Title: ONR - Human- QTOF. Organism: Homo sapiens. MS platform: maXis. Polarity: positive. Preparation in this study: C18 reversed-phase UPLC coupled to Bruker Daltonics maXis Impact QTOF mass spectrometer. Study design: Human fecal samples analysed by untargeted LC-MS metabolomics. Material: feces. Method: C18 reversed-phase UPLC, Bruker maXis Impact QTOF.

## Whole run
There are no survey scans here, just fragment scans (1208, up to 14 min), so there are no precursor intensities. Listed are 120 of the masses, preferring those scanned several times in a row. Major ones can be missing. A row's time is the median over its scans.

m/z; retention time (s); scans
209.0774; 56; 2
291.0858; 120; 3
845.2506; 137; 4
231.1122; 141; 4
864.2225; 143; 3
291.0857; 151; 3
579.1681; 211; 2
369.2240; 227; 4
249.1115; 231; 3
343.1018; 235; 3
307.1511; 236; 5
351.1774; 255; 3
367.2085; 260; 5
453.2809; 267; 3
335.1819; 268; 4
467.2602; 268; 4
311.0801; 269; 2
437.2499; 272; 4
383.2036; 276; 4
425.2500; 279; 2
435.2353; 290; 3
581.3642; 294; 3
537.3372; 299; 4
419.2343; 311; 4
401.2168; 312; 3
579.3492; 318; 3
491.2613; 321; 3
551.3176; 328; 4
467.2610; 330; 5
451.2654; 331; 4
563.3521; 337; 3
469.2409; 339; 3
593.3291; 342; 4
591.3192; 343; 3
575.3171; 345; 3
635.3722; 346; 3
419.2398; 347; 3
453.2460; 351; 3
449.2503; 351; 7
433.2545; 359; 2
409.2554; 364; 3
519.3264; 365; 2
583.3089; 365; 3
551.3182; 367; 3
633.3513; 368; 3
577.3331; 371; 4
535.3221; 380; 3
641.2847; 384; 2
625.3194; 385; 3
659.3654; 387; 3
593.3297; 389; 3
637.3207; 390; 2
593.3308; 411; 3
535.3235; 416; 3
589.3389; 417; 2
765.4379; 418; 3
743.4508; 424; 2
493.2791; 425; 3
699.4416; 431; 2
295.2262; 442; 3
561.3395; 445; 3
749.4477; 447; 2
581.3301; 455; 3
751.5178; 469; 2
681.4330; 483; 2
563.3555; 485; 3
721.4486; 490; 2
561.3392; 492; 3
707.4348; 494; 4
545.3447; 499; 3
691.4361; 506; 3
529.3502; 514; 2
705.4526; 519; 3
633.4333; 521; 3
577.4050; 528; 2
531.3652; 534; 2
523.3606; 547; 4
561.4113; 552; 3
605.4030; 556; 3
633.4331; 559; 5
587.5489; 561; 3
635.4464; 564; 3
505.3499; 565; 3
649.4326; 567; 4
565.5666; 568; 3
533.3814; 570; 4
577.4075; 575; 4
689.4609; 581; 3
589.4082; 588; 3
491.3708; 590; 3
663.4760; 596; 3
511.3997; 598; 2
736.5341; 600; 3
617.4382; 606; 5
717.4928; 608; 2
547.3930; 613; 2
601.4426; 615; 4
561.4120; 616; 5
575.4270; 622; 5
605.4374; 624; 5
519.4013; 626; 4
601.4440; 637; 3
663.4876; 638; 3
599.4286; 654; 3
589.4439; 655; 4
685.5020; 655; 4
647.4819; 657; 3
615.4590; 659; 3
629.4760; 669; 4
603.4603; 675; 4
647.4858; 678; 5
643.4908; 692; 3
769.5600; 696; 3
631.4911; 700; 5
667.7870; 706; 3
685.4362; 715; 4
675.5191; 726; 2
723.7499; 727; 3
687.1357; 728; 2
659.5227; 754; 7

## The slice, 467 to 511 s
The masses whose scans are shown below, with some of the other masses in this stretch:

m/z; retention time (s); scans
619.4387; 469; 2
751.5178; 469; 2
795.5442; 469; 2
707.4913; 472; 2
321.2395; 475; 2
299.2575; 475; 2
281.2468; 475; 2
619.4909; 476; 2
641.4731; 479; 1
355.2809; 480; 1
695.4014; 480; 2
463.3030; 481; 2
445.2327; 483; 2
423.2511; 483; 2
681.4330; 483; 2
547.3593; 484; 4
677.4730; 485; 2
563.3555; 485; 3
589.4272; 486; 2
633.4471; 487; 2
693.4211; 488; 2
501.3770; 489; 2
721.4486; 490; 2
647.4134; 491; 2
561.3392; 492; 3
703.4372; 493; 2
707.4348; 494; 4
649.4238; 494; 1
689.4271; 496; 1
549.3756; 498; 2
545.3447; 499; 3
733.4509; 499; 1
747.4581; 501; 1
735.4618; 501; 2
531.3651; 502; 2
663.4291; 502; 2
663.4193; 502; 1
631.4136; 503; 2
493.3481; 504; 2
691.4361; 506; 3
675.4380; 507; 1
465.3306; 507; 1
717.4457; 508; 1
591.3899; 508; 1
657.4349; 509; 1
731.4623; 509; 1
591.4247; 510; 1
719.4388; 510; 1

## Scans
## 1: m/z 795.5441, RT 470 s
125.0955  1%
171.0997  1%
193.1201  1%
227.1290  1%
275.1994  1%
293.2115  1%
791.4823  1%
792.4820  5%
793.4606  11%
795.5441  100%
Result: Low-mass fragments fit 125.0955 C8H13O+. No formula scored well. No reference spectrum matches.

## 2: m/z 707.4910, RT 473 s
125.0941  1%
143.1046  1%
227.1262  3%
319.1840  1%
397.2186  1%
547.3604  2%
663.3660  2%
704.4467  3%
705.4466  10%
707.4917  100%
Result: No formula scored well. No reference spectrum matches.

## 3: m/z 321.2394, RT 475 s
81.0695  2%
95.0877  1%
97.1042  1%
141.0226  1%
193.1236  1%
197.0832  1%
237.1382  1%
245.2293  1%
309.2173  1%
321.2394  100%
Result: Ion formula C18H34NaO3+; adduct and structure open. This ion alone may not settle the call.

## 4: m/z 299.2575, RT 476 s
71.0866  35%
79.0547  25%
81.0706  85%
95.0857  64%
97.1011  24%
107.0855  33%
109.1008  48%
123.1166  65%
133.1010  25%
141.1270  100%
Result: Tentatively 10-Oxooctadecanoic acid, CCCCCCCCC(=O)CCCCCCCCC(=O)O (C18H34O3, [M+H]+). Likely class: Fatty Acyls.
Peak formulas, by exact mass: 79.0547 C6H7+; 95.0857 C7H11+; 97.1011 C7H13+; 107.0855 C8H11+; 109.1008 C8H13+; 123.1166 C9H15+; 133.1010 C10H13+; 141.1270 C9H17O+
Candidates for C18H34O3 [M+H]+, with the chance of each: 10-Oxooctadecanoic acid, CCCCCCCCC(=O)CCCCCCCCC(=O)O 0.65; other 0.35

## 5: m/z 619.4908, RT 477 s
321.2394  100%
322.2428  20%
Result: Comes out with scan 4, and the two masses fit one molecule, C18H34O3, as [M+H]+ there and [2M+Na]+ here. So this ion is probably C36H68NaO6+.
Peak formulas, by exact mass: 321.2394 C18H34NaO3+

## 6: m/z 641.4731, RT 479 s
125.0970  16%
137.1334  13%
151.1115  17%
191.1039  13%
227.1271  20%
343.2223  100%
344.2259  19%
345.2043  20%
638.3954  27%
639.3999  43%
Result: Low-mass fragments fit 151.1115 C10H15O+. No formula scored well. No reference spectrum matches.

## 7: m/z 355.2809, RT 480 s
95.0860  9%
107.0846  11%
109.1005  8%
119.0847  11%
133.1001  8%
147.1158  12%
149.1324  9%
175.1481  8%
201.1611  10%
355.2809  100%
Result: Low-mass fragments fit 149.1324 C11H17+, 147.1158 C11H15+, 133.1001 C10H13+, 119.0847 C9H11+, 109.1005 C8H13+, 107.0846 C8H11+. No formula scored well. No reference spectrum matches.

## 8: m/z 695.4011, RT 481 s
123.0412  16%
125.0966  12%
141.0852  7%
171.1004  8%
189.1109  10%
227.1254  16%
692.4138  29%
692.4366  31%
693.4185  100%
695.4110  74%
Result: No formula scored well. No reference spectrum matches.

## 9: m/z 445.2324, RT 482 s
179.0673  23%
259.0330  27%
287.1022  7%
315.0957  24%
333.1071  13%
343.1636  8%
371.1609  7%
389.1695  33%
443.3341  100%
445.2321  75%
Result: Best ion formula, uncertain: C20H39NaO7P+. Likely class: Organic phosphonic acids and derivatives.
Peak formulas, by exact mass: 179.0673 C8H12NaO3+; 259.0330 C8H13NaO6P+; 287.1022 C11H21NaO5P+; 315.0957 C12H21NaO6P+; 333.1071 C12H23NaO7P+; 343.1636 C15H29NaO5P+; 389.1695 C16H31NaO7P+; 445.2321 precursor

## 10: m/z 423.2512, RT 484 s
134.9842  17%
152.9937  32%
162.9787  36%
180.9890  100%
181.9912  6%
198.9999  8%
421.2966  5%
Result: Tentatively dibutyl 2-dibutoxyphosphorylbutanedioate, CCCCOC(=O)CC(C(=O)OCCCC)P(=O)(OCCCC)OCCCC (C20H39O7P, [M+H]+). Likely class: Organic phosphonic acids and derivatives.
Peak formulas, by exact mass: 134.9842 C3H4O4P+; 152.9937 C3H6O5P+; 162.9787 C4H4O5P+; 180.9890 C4H6O6P+; 198.9999 C4H8O7P+
Candidates for C20H39O7P [M+H]+, with the chance of each: dibutyl 2-dibutoxyphosphorylbutanedioate, CCCCOC(=O)CC(C(=O)OCCCC)P(=O)(OCCCC)OCCCC 0.64; other 0.36

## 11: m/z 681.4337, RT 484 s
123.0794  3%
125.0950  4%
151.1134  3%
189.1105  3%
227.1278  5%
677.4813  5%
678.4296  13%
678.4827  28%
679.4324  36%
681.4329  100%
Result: Best ion formula, uncertain: C39H62NaO8+. A better scan would help confirm this.

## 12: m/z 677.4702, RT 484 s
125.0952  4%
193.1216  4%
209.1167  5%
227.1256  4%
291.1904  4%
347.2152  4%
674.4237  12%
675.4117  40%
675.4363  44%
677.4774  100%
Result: No formula scored well. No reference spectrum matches.

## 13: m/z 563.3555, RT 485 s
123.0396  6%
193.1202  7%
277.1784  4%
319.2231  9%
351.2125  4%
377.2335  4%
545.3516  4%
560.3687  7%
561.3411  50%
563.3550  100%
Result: Best ion formula, uncertain: C30H52NaO8+. A better scan would help confirm this.

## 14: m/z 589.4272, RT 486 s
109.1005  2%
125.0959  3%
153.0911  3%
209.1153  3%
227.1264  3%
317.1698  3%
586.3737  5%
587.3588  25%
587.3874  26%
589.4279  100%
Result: Low-mass fragments fit 153.0911 C9H13O2+, 125.0959 C8H13O+, 109.1005 C8H13+. No formula scored well. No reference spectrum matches.

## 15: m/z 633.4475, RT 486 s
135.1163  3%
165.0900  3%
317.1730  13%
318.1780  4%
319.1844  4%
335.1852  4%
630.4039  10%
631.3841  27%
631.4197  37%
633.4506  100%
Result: Low-mass fragments fit 135.1163 C10H15+. No formula scored well. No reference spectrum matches.

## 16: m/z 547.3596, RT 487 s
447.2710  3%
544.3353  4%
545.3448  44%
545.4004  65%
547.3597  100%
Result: Best ion formula, uncertain: C30H52NaO7+. A better scan would help confirm this.

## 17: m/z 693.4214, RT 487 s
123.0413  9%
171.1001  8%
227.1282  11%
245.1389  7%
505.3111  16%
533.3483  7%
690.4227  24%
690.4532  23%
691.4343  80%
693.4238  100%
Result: No formula scored well. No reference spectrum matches.

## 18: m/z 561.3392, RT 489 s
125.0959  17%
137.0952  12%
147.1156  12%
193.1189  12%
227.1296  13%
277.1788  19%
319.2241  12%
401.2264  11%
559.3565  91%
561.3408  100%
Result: Low-mass fragments fit 125.0959 C8H13O+. No formula scored well. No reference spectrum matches.

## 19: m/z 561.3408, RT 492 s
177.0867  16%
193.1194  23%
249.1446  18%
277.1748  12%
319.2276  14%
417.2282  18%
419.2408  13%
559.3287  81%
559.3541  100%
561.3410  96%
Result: No formula scored well. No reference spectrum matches.

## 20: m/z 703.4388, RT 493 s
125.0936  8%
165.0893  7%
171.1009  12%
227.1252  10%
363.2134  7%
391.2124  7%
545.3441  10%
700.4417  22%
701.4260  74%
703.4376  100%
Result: Low-mass fragments fit 171.1009 C9H15O3+. No formula scored well. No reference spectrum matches.

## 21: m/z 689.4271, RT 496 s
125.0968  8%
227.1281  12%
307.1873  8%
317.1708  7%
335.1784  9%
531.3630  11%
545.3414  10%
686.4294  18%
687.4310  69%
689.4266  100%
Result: No formula scored well. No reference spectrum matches.

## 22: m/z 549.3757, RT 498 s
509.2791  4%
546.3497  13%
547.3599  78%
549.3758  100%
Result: Best ion formula, uncertain: C30H54NaO7+. This ion alone may not settle the call.

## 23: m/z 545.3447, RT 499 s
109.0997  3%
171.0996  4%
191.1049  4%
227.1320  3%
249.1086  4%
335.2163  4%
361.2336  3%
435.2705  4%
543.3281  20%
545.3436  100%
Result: Best ion formula, uncertain: C32H49O7+. A better scan would help confirm this.

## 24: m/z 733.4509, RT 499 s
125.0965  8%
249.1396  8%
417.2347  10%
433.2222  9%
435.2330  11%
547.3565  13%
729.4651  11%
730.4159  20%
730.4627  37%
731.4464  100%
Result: No formula scored well. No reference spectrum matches.

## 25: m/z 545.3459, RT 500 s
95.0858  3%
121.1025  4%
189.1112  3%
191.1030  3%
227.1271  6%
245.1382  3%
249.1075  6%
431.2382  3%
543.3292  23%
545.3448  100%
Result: Best ion formula, uncertain: C32H49O7+.

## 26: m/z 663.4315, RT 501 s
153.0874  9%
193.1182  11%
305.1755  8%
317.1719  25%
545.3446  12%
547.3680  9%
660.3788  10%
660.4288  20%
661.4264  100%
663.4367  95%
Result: No formula scored well. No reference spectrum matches.

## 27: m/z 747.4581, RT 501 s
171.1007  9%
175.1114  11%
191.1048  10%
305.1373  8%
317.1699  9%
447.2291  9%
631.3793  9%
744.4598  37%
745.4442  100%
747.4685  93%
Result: No formula scored well. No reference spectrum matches.

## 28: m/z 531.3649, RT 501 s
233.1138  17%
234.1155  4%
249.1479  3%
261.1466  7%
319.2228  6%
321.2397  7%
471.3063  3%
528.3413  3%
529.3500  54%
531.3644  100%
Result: Likely formula C30H52O6 ([M+Na]+, ion C30H52NaO6+).

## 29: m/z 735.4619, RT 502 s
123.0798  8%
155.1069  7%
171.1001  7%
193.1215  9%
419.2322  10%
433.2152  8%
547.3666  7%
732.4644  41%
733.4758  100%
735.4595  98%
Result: Low-mass fragments fit 123.0798 C8H11O+. No formula scored well. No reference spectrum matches.

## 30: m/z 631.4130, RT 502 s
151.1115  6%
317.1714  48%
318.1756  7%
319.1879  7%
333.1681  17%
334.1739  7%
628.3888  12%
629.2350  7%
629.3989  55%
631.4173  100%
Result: Low-mass fragments fit 151.1115 C10H15O+. No formula scored well. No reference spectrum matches.

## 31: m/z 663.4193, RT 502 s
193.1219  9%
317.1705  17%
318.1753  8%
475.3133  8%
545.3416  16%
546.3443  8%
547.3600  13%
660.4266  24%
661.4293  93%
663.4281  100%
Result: No formula scored well. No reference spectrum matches.

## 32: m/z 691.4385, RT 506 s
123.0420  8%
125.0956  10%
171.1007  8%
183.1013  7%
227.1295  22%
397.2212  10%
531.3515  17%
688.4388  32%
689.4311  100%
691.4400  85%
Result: Low-mass fragments fit 125.0956 C8H13O+. No formula scored well. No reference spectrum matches.

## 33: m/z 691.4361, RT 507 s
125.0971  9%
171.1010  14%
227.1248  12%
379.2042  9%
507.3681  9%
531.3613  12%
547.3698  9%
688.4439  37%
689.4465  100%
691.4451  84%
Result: Low-mass fragments fit 171.1010 C9H15O3+. No formula scored well. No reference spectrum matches.

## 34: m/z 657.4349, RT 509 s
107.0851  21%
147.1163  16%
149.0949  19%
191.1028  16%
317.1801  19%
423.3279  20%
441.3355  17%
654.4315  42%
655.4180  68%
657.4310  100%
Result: Low-mass fragments fit 147.1163 C11H15+, 107.0851 C8H11+. No formula scored well. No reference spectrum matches.

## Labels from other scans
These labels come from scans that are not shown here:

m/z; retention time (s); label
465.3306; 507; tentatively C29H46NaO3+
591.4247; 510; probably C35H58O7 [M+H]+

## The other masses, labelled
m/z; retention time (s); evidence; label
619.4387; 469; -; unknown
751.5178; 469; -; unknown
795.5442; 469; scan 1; unknown
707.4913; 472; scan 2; unknown
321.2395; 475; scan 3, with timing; probably [M+Na]+ of the molecule that gives 299.2575 (tentatively 10-Oxooctadecanoic acid)
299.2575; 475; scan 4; tentatively 10-Oxooctadecanoic acid, C18H34O3 [M+H]+
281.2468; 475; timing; probably [M+H-H2O]+ of the molecule that gives 299.2575 (tentatively 10-Oxooctadecanoic acid)
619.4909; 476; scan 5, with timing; probably [2M+Na]+ of the molecule that gives 299.2575 (tentatively 10-Oxooctadecanoic acid)
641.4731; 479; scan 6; unknown
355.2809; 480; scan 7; unknown
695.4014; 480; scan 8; unknown
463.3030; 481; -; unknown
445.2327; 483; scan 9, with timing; probably [M+Na]+ of the molecule that gives 423.2511 (tentatively dibutyl 2-dibutoxyphosphorylbutanedioate), usually a lab contaminant
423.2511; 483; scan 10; tentatively dibutyl 2-dibutoxyphosphorylbutanedioate, C20H39O7P [M+H]+, usually a lab contaminant
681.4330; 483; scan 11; tentatively C39H62NaO8+
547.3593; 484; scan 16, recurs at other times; tentatively C30H52NaO7+ (perhaps background, or a peak's tail)
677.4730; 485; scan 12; unknown
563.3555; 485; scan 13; tentatively C30H52NaO8+
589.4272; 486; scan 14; unknown
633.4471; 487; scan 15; unknown
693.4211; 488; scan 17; unknown
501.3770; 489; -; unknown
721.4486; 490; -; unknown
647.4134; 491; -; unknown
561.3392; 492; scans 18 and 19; unknown
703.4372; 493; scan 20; unknown
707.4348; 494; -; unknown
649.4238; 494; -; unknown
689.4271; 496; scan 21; unknown
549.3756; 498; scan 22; tentatively C30H54NaO7+
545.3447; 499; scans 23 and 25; tentatively C32H49O7+
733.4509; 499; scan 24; unknown
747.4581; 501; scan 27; unknown
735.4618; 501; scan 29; unknown
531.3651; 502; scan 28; probably C30H52O6 [M+Na]+
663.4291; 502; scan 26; unknown
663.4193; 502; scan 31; unknown
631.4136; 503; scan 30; unknown
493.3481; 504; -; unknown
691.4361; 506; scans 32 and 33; unknown
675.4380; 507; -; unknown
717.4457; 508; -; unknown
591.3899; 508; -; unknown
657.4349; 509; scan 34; unknown
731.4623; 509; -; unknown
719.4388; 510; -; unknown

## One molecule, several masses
- At 475 s, 4 masses probably come from one molecule, tentatively 10-Oxooctadecanoic acid (C18H34O3): 299.2575 [M+H]+, 321.2395 [M+Na]+, 281.2468 [M+H-H2O]+ and 619.4909 [2M+Na]+.
- At 483 s, 2 masses probably come from one molecule, tentatively dibutyl 2-dibutoxyphosphorylbutanedioate (C20H39O7P), usually a lab contaminant: 423.2511 [M+H]+ and 445.2327 [M+Na]+.